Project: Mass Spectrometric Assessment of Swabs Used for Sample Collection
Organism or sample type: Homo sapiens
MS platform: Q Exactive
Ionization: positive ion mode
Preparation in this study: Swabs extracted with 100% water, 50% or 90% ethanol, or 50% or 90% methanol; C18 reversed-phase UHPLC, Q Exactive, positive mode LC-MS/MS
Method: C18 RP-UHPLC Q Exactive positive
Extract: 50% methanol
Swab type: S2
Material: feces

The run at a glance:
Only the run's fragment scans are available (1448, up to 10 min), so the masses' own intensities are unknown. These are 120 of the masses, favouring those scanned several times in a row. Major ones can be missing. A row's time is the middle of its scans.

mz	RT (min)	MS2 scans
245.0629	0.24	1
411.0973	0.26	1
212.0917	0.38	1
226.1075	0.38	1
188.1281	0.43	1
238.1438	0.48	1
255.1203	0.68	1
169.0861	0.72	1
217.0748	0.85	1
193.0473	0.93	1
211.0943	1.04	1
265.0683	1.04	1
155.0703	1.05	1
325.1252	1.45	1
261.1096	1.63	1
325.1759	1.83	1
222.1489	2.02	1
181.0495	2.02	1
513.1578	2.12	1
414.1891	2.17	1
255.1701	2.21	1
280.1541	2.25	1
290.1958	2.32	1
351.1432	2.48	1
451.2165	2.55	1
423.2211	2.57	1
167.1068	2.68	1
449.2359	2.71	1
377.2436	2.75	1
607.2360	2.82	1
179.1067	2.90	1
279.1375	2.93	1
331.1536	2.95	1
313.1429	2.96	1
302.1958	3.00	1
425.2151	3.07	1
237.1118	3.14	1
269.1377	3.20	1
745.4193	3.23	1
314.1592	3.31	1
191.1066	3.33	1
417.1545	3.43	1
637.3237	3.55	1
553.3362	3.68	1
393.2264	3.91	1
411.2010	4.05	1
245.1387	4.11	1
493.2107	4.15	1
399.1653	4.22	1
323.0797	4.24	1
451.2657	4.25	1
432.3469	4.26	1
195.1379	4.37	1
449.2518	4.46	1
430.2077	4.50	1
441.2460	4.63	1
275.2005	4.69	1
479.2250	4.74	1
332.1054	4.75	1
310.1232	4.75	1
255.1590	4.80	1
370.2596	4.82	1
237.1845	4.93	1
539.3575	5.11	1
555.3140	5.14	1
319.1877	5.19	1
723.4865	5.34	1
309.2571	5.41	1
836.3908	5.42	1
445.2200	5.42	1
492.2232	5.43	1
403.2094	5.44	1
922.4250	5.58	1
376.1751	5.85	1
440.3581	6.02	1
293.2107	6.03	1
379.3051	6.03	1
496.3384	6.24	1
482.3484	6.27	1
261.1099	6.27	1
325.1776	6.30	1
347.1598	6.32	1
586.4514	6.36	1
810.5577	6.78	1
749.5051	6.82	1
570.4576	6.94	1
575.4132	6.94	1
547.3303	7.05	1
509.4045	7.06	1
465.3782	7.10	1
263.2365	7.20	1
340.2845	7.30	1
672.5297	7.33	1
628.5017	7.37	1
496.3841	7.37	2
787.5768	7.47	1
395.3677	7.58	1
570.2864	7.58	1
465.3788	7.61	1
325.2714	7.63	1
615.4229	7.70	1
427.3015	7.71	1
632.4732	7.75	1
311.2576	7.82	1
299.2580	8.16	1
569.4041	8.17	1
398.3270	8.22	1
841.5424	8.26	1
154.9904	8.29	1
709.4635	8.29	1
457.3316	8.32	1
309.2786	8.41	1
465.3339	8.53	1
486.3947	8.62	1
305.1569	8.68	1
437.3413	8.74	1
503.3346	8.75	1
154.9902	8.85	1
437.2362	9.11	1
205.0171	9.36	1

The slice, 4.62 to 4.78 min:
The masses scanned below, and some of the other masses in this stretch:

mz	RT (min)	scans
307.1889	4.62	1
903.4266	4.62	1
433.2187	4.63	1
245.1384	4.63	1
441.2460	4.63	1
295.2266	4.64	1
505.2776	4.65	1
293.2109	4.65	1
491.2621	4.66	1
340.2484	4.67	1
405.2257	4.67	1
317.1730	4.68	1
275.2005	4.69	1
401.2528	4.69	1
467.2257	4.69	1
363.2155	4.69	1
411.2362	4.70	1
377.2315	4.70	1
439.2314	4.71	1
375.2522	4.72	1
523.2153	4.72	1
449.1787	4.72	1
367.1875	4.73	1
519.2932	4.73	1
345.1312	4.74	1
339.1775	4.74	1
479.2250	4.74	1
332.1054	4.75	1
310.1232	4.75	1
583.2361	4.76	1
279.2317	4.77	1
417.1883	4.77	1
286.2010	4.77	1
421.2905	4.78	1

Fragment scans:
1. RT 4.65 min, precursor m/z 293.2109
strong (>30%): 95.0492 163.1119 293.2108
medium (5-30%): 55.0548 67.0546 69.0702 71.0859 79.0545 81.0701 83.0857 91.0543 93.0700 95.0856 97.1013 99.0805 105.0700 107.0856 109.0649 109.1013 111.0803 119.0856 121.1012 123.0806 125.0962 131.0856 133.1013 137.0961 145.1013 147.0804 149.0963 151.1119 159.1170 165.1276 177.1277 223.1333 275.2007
The ion is C18H29O3+.
Peaks: m/z 55.0548 C4H7+ | m/z 67.0546 C5H7+ | m/z 69.0702 C5H9+ | m/z 71.0859 C5H11+ | m/z 79.0545 C6H7+ | m/z 81.0701 C6H9+ | m/z 83.0857 C6H11+ | m/z 91.0543 C7H7+ | m/z 93.0700 C7H9+ | m/z 95.0492 C6H7O+ | m/z 95.0856 C7H11+ | m/z 97.1013 C7H13+ | m/z 99.0805 C6H11O+ | m/z 105.0700 C8H9+ | m/z 107.0856 C8H11+ | m/z 109.0649 C7H9O+ | m/z 109.1013 C8H13+ | m/z 111.0803 C7H11O+ | m/z 119.0856 C9H11+ | m/z 121.1012 C9H13+ | m/z 123.0806 C8H11O+ | m/z 125.0962 C8H13O+ | m/z 131.0856 C10H11+ | m/z 133.1013 C10H13+ | m/z 137.0961 C9H13O+ | m/z 145.1013 C11H13+ | m/z 147.0804 C10H11O+ | m/z 149.0963 C10H13O+ | m/z 151.1119 C10H15O+ | m/z 159.1170 C12H15+ | m/z 163.1119 C11H15O+ | m/z 165.1276 C11H17O+ | m/z 177.1277 C12H17O+ | m/z 223.1333 C13H19O3+ | m/z 275.2007 C18H27O2+ | m/z 293.2108 C18H29O3+ (precursor)

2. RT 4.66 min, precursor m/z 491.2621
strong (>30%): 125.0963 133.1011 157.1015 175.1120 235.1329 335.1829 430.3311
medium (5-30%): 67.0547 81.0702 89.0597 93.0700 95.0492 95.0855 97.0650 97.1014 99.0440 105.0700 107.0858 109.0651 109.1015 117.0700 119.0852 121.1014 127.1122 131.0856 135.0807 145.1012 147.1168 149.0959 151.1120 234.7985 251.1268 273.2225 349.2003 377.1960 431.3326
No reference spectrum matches. Formula: undetermined. Fragments with one fitting formula: 157.1015 C12H13+, 151.1120 C10H15O+, 147.1168 C11H15+, 145.1012 C11H13+, 135.0807 C9H11O+, 133.1011 C10H13+, 131.0856 C10H11+, 127.1122 C8H15O+, 125.0963 C8H13O+, 121.1014 C9H13+, 119.0852 C9H11+, 117.0700 C9H9+, 109.1015 C8H13+, 109.0651 C7H9O+, 107.0858 C8H11+, 105.0700 C8H9+, 99.0440 C5H7O2+, 97.1014 C7H13+, 97.0650 C6H9O+, 95.0855 C7H11+, 95.0492 C6H7O+, 93.0700 C7H9+, 89.0597 C4H9O2+, 81.0702 C6H9+, 67.0547 C5H7+.

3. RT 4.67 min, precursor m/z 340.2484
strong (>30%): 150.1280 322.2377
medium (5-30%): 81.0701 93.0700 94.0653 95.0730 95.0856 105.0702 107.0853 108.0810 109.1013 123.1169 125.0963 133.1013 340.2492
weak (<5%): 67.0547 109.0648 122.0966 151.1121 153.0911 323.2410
Likely formula C19H33NO4 ([M+H]+, ion C19H34NO4+).
Peaks: m/z 81.0701 C6H9+ | m/z 93.0700 C7H9+ | m/z 94.0653 C6H8N+ | m/z 95.0856 C7H11+ | m/z 105.0702 C8H9+ | m/z 107.0853 C8H11+ | m/z 108.0810 C7H10N+ | m/z 109.0648 C7H9O+ | m/z 109.1013 C8H13+ | m/z 123.1169 C9H15+ | m/z 125.0963 C8H13O+ | m/z 133.1013 C10H13+ | m/z 150.1280 C10H16N+ | m/z 151.1121 C10H15O+ | m/z 153.0911 C9H13O2+ | m/z 322.2377 C19H32NO3+ | m/z 340.2492 C19H34NO4+ (precursor)

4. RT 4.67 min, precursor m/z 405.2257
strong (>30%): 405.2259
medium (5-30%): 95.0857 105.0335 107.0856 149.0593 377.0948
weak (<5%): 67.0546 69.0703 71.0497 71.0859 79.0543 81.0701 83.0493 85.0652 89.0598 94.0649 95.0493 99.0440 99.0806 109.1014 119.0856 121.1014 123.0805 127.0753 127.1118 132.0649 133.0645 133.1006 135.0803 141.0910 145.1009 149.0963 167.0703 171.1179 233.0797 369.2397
Tentative composition C21H34NaO6+. This scan alone may not settle the call.
Peaks: m/z 67.0546 C5H7+ | m/z 69.0703 C5H9+ | m/z 71.0497 C4H7O+ | m/z 71.0859 C5H11+ | m/z 79.0543 C6H7+ | m/z 81.0701 C6H9+ | m/z 83.0493 C5H7O+ | m/z 85.0652 C5H9O+ | m/z 95.0493 C6H7O+ | m/z 95.0857 C7H11+ | m/z 99.0440 C5H7O2+ | m/z 99.0806 C6H11O+ | m/z 105.0335 C7H5O+ | m/z 107.0856 C8H11+ | m/z 109.1014 C8H13+ | m/z 119.0856 C9H11+ | m/z 121.1014 C9H13+ | m/z 123.0805 C8H11O+ | m/z 127.0753 C7H11O2+ | m/z 127.1118 C8H15O+ | m/z 133.0645 C9H9O+ | m/z 133.1006 C10H13+ | m/z 135.0803 C9H11O+ | m/z 141.0910 C8H13O2+ | m/z 145.1009 C11H13+ | m/z 149.0593 C9H9O2+ | m/z 149.0963 C10H13O+ | m/z 167.0703 C9H11O3+ | m/z 171.1179 C13H15+ | m/z 233.0797 C11H14NaO4+ | m/z 405.2259 C21H34NaO6+ (precursor)

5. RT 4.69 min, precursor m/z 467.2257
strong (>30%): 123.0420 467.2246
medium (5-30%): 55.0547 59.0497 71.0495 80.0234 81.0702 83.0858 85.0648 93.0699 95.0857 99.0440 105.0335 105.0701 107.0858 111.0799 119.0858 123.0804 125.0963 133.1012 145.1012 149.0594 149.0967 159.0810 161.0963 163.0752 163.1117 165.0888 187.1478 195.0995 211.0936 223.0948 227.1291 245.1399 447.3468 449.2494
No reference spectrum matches. Ranked ion formulas (unconfirmed): C22H36NaO9+, score 0.11. Fragments with one fitting formula: 163.1117 C11H15O+, 149.0967 C10H13O+, 145.1012 C11H13+, 133.1012 C10H13+, 125.0963 C8H13O+, 123.0804 C8H11O+, 119.0858 C9H11+, 107.0858 C8H11+, 105.0701 C8H9+, 99.0440 C5H7O2+, 95.0857 C7H11+, 93.0699 C7H9+, 85.0648 C5H9O+, 83.0858 C6H11+, 81.0702 C6H9+, 71.0495 C4H7O+, 59.0497 C3H7O+, 55.0547 C4H7+.

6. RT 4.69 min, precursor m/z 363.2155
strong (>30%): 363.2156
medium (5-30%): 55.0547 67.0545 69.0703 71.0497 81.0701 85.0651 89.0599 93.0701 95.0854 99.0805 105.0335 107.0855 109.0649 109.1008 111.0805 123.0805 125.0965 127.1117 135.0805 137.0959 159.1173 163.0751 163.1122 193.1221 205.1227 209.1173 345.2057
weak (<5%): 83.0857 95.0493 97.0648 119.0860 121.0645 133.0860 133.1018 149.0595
The ion is best explained as C21H31O5+.
Peaks: m/z 55.0547 C4H7+ | m/z 67.0545 C5H7+ | m/z 69.0703 C5H9+ | m/z 71.0497 C4H7O+ | m/z 81.0701 C6H9+ | m/z 83.0857 C6H11+ | m/z 85.0651 C5H9O+ | m/z 93.0701 C7H9+ | m/z 95.0493 C6H7O+ | m/z 95.0854 C7H11+ | m/z 97.0648 C6H9O+ | m/z 99.0805 C6H11O+ | m/z 105.0335 C7H5O+ | m/z 107.0855 C8H11+ | m/z 109.0649 C7H9O+ | m/z 109.1008 C8H13+ | m/z 111.0805 C7H11O+ | m/z 119.0860 C9H11+ | m/z 121.0645 C8H9O+ | m/z 123.0805 C8H11O+ | m/z 125.0965 C8H13O+ | m/z 127.1117 C8H15O+ | m/z 133.1018 C10H13+ | m/z 135.0805 C9H11O+ | m/z 137.0959 C9H13O+ | m/z 149.0595 C9H9O2+ | m/z 159.1173 C12H15+ | m/z 163.0751 C10H11O2+ | m/z 163.1122 C11H15O+ | m/z 193.1221 C12H17O2+ | m/z 205.1227 C13H17O2+ | m/z 209.1173 C12H17O3+ | m/z 345.2057 C21H29O4+ | m/z 363.2156 C21H31O5+ (precursor)

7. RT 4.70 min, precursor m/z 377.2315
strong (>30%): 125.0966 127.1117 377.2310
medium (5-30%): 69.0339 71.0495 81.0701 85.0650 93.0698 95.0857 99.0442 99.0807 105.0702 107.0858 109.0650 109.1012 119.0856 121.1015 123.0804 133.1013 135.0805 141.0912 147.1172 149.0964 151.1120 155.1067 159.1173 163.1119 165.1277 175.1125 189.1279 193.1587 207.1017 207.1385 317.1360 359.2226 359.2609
Tentative composition C22H33O5+.
Peaks: m/z 69.0339 C4H5O+ | m/z 71.0495 C4H7O+ | m/z 81.0701 C6H9+ | m/z 85.0650 C5H9O+ | m/z 93.0698 C7H9+ | m/z 95.0857 C7H11+ | m/z 99.0442 C5H7O2+ | m/z 99.0807 C6H11O+ | m/z 105.0702 C8H9+ | m/z 107.0858 C8H11+ | m/z 109.0650 C7H9O+ | m/z 109.1012 C8H13+ | m/z 119.0856 C9H11+ | m/z 121.1015 C9H13+ | m/z 123.0804 C8H11O+ | m/z 125.0966 C8H13O+ | m/z 127.1117 C8H15O+ | m/z 133.1013 C10H13+ | m/z 135.0805 C9H11O+ | m/z 141.0912 C8H13O2+ | m/z 147.1172 C11H15+ | m/z 149.0964 C10H13O+ | m/z 151.1120 C10H15O+ | m/z 155.1067 C9H15O2+ | m/z 159.1173 C12H15+ | m/z 163.1119 C11H15O+ | m/z 165.1277 C11H17O+ | m/z 175.1125 C12H15O+ | m/z 189.1279 C13H17O+ | m/z 193.1587 C13H21O+ | m/z 207.1017 C12H15O3+ | m/z 207.1385 C13H19O2+ | m/z 359.2226 C22H31O4+ | m/z 377.2310 C22H33O5+ (precursor)

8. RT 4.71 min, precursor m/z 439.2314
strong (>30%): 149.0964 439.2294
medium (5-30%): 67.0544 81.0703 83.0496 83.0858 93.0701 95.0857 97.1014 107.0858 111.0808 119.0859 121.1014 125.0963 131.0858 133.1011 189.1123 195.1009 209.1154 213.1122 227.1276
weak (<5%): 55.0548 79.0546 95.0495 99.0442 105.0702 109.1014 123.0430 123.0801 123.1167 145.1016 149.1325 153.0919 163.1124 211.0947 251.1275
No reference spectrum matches. Ranked ion formulas (unconfirmed): C23H35O8+, score 0.52. Assuming C23H35O8+: fragments: 251.1275 C14H19O4+, 227.1276 C12H19O4+, 213.1122 C11H17O4+, 195.1009 C11H15O3+, 189.1123 C9H17O4+, 163.1124 C11H15O+, 153.0919 C9H13O2+, 149.1325 C11H17+, 149.0964 C10H13O+, 145.1016 C11H13+, 133.1011 C10H13+, 131.0858 C10H11+, 125.0963 C8H13O+, 123.1167 C9H15+, 123.0801 C8H11O+, 121.1014 C9H13+, 119.0859 C9H11+, 111.0808 C7H11O+, 109.1014 C8H13+, 107.0858 C8H11+, 105.0702 C8H9+, 99.0442 C5H7O2+, 97.1014 C7H13+, 95.0857 C7H11+, 95.0495 C6H7O+, 93.0701 C7H9+, 83.0858 C6H11+, 83.0496 C5H7O+, 81.0703 C6H9+, 79.0546 C6H7+, 67.0544 C5H7+, 55.0548 C4H7+.

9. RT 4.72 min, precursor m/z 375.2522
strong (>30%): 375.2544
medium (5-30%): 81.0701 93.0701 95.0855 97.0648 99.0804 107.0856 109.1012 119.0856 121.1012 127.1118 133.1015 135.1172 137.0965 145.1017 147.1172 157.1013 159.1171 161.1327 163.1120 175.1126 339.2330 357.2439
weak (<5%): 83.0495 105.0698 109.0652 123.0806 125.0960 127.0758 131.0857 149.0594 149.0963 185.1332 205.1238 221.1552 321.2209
Likely formula C23H34O4 ([M+H]+, ion C23H35O4+).
Peaks: m/z 81.0701 C6H9+ | m/z 83.0495 C5H7O+ | m/z 93.0701 C7H9+ | m/z 95.0855 C7H11+ | m/z 97.0648 C6H9O+ | m/z 99.0804 C6H11O+ | m/z 105.0698 C8H9+ | m/z 107.0856 C8H11+ | m/z 109.0652 C7H9O+ | m/z 109.1012 C8H13+ | m/z 119.0856 C9H11+ | m/z 121.1012 C9H13+ | m/z 123.0806 C8H11O+ | m/z 125.0960 C8H13O+ | m/z 127.0758 C7H11O2+ | m/z 127.1118 C8H15O+ | m/z 131.0857 C10H11+ | m/z 133.1015 C10H13+ | m/z 135.1172 C10H15+ | m/z 137.0965 C9H13O+ | m/z 145.1017 C11H13+ | m/z 147.1172 C11H15+ | m/z 149.0594 C9H9O2+ | m/z 149.0963 C10H13O+ | m/z 157.1013 C12H13+ | m/z 159.1171 C12H15+ | m/z 161.1327 C12H17+ | m/z 163.1120 C11H15O+ | m/z 175.1126 C12H15O+ | m/z 185.1332 C14H17+ | m/z 321.2209 C23H29O+ | m/z 339.2330 C23H31O2+ | m/z 357.2439 C23H33O3+ | m/z 375.2544 C23H35O4+ (precursor)

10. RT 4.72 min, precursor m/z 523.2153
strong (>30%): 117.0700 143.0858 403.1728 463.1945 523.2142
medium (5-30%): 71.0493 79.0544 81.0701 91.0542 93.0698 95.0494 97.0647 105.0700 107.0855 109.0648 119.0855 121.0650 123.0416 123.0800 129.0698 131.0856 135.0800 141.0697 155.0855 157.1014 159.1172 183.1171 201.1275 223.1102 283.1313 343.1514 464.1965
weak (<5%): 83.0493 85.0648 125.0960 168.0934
Likely formula C24H36O11 ([M+Na]+, ion C24H36NaO11+).
Peaks: m/z 71.0493 C4H7O+ | m/z 79.0544 C6H7+ | m/z 81.0701 C6H9+ | m/z 91.0542 C7H7+ | m/z 93.0698 C7H9+ | m/z 95.0494 C6H7O+ | m/z 97.0647 C6H9O+ | m/z 105.0700 C8H9+ | m/z 107.0855 C8H11+ | m/z 109.0648 C7H9O+ | m/z 117.0700 C9H9+ | m/z 119.0855 C9H11+ | m/z 121.0650 C8H9O+ | m/z 123.0416 C5H8NaO2+ | m/z 123.0800 C8H11O+ | m/z 129.0698 C10H9+ | m/z 131.0856 C10H11+ | m/z 135.0800 C9H11O+ | m/z 141.0697 C11H9+ | m/z 143.0858 C11H11+ | m/z 155.0855 C12H11+ | m/z 157.1014 C12H13+ | m/z 159.1172 C12H15+ | m/z 183.1171 C14H15+ | m/z 201.1275 C14H17O+ | m/z 223.1102 C14H16NaO+ | m/z 283.1313 C16H20NaO3+ | m/z 343.1514 C18H24NaO5+ | m/z 403.1728 C20H28NaO7+ | m/z 463.1945 C22H32NaO9+ | m/z 523.2142 C24H36NaO11+ (precursor)

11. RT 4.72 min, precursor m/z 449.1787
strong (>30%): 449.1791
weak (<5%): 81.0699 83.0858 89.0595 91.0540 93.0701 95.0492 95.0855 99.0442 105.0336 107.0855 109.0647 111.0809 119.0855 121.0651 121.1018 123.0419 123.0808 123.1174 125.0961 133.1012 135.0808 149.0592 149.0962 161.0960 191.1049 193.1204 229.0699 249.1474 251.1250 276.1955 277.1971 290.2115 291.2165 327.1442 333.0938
Tentative composition C21H30NaO9+. This scan alone may not settle the call.
Peaks: m/z 81.0699 C6H9+ | m/z 83.0858 C6H11+ | m/z 89.0595 C4H9O2+ | m/z 91.0540 C7H7+ | m/z 93.0701 C7H9+ | m/z 95.0492 C6H7O+ | m/z 95.0855 C7H11+ | m/z 99.0442 C5H7O2+ | m/z 105.0336 C7H5O+ | m/z 107.0855 C8H11+ | m/z 109.0647 C7H9O+ | m/z 111.0809 C7H11O+ | m/z 119.0855 C9H11+ | m/z 121.0651 C8H9O+ | m/z 121.1018 C9H13+ | m/z 123.0419 C5H8NaO2+ | m/z 123.0808 C8H11O+ | m/z 123.1174 C9H15+ | m/z 125.0961 C8H13O+ | m/z 133.1012 C10H13+ | m/z 135.0808 C9H11O+ | m/z 149.0592 C9H9O2+ | m/z 149.0962 C10H13O+ | m/z 161.0960 C11H13O+ | m/z 191.1049 C10H16NaO2+ | m/z 193.1204 C10H18NaO2+ | m/z 249.1474 C13H22NaO3+ | m/z 251.1250 C12H20NaO4+ | m/z 327.1442 C16H23O7+ | m/z 333.0938 C15H18NaO7+ | m/z 449.1791 C21H30NaO9+ (precursor)

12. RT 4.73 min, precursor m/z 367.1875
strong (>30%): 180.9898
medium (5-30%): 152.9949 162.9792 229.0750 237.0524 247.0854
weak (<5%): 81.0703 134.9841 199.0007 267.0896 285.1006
Likely formula C16H31O7P ([M+H]+, ion C16H32O7P+). Likely class: Organic phosphonic acids and derivatives.
Peaks: m/z 152.9949 C3H6O5P+ | m/z 162.9792 C4H4O5P+ | m/z 180.9898 C4H6O6P+ | m/z 199.0007 C4H8O7P+ | m/z 237.0524 C8H14O6P+
Candidates for C16H31O7P [M+H]+, with the chance of each: CCCCOC(=O)CC(C(=O)O)P(=O)(OCCCC)OCCCC (in silico), p=0.07 | CCCCOC(=O)CC(C(=O)OCCCC)P(=O)(OCC)OCC (in silico), p=0.05 | something else, p=0.88

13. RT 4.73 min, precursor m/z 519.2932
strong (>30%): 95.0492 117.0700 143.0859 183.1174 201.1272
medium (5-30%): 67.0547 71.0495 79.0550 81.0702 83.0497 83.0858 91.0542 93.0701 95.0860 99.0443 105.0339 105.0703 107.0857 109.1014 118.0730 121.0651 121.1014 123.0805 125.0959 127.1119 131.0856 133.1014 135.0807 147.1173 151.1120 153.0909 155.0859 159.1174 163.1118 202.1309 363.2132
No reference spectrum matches. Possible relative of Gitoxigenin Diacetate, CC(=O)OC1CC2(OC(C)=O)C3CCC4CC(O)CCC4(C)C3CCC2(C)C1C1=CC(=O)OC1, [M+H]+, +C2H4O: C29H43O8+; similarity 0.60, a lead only. Ranked ion formulas (unconfirmed): C27H44NaO8+, score 0.15. Fragments with one fitting formula: 163.1118 C11H15O+, 159.1174 C12H15+, 155.0859 C12H11+, 151.1120 C10H15O+, 147.1173 C11H15+, 143.0859 C11H11+, 135.0807 C9H11O+, 133.1014 C10H13+, 131.0856 C10H11+, 127.1119 C8H15O+, 123.0805 C8H11O+, 121.1014 C9H13+, 121.0651 C8H9O+, 117.0700 C9H9+, 109.1014 C8H13+, 107.0857 C8H11+, 105.0703 C8H9+, 99.0443 C5H7O2+, 95.0860 C7H11+, 95.0492 C6H7O+, 93.0701 C7H9+, 91.0542 C7H7+, 83.0858 C6H11+, 83.0497 C5H7O+, 81.0702 C6H9+, 79.0550 C6H7+, 71.0495 C4H7O+, 67.0547 C5H7+.

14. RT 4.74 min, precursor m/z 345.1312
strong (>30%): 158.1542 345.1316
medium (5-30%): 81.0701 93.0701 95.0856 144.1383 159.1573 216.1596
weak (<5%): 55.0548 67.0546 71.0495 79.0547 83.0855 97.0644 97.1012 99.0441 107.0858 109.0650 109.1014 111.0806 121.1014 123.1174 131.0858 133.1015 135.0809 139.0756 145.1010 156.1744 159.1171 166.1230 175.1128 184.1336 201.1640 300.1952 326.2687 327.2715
Tentative composition C17H22NaO6+. This ion alone may not settle the call.

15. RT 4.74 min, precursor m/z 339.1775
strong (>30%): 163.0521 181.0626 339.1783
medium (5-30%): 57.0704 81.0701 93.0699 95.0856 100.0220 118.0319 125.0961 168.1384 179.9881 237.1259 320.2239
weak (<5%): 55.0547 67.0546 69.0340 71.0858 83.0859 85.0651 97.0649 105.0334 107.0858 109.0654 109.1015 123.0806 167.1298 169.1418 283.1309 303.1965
Likely formula C16H28O6 ([M+Na]+, ion C16H28NaO6+). This ion alone may not settle the call.
Peaks: m/z 55.0547 C4H7+ | m/z 57.0704 C4H9+ | m/z 81.0701 C6H9+ | m/z 85.0651 C5H9O+ | m/z 93.0699 C7H9+ | m/z 95.0856 C7H11+ | m/z 107.0858 C8H11+ | m/z 125.0961 C8H13O+ | m/z 339.1783 C16H28NaO6+ (precursor)

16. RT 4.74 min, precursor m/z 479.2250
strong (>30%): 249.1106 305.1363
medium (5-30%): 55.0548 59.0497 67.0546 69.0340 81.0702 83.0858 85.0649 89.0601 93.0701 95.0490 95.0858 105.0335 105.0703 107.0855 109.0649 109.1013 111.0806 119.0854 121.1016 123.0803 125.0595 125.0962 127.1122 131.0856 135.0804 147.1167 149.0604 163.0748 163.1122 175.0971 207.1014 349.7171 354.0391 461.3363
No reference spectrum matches. Ranked ion formulas (unconfirmed): C23H36NaO9+, score 0.26. Fragments with one fitting formula: 163.1122 C11H15O+, 147.1167 C11H15+, 135.0804 C9H11O+, 131.0856 C10H11+, 127.1122 C8H15O+, 125.0962 C8H13O+, 123.0803 C8H11O+, 121.1016 C9H13+, 119.0854 C9H11+, 111.0806 C7H11O+, 109.1013 C8H13+, 109.0649 C7H9O+, 107.0855 C8H11+, 105.0703 C8H9+, 95.0858 C7H11+, 95.0490 C6H7O+, 93.0701 C7H9+, 89.0601 C4H9O2+, 85.0649 C5H9O+, 83.0858 C6H11+, 81.0702 C6H9+, 69.0340 C4H5O+, 67.0546 C5H7+, 59.0497 C3H7O+, 55.0548 C4H7+.

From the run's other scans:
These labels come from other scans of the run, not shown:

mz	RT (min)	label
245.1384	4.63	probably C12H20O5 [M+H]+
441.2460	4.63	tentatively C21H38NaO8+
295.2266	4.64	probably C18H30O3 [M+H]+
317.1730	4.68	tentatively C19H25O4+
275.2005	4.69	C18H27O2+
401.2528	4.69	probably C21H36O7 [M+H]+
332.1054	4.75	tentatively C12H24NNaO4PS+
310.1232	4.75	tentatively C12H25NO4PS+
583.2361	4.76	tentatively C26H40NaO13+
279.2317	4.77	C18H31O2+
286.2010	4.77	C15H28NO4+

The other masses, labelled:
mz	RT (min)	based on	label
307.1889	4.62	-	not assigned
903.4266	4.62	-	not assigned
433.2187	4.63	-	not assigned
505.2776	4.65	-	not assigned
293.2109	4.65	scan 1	C18H29O3+
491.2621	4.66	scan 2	not assigned
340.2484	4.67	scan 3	probably C19H33NO4 [M+H]+
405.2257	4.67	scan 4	tentatively C21H34NaO6+
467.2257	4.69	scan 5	not assigned
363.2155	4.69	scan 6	C21H31O5+
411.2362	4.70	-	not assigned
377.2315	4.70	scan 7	tentatively C22H33O5+
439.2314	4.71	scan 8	not assigned
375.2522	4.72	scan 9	probably C23H34O4 [M+H]+
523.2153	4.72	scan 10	probably C24H36O11 [M+Na]+
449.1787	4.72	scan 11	tentatively C21H30NaO9+
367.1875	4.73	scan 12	probably C16H31O7P [M+H]+
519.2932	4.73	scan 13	not assigned
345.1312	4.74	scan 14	tentatively C17H22NaO6+
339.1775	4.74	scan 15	probably C16H28O6 [M+Na]+
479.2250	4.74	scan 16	not assigned
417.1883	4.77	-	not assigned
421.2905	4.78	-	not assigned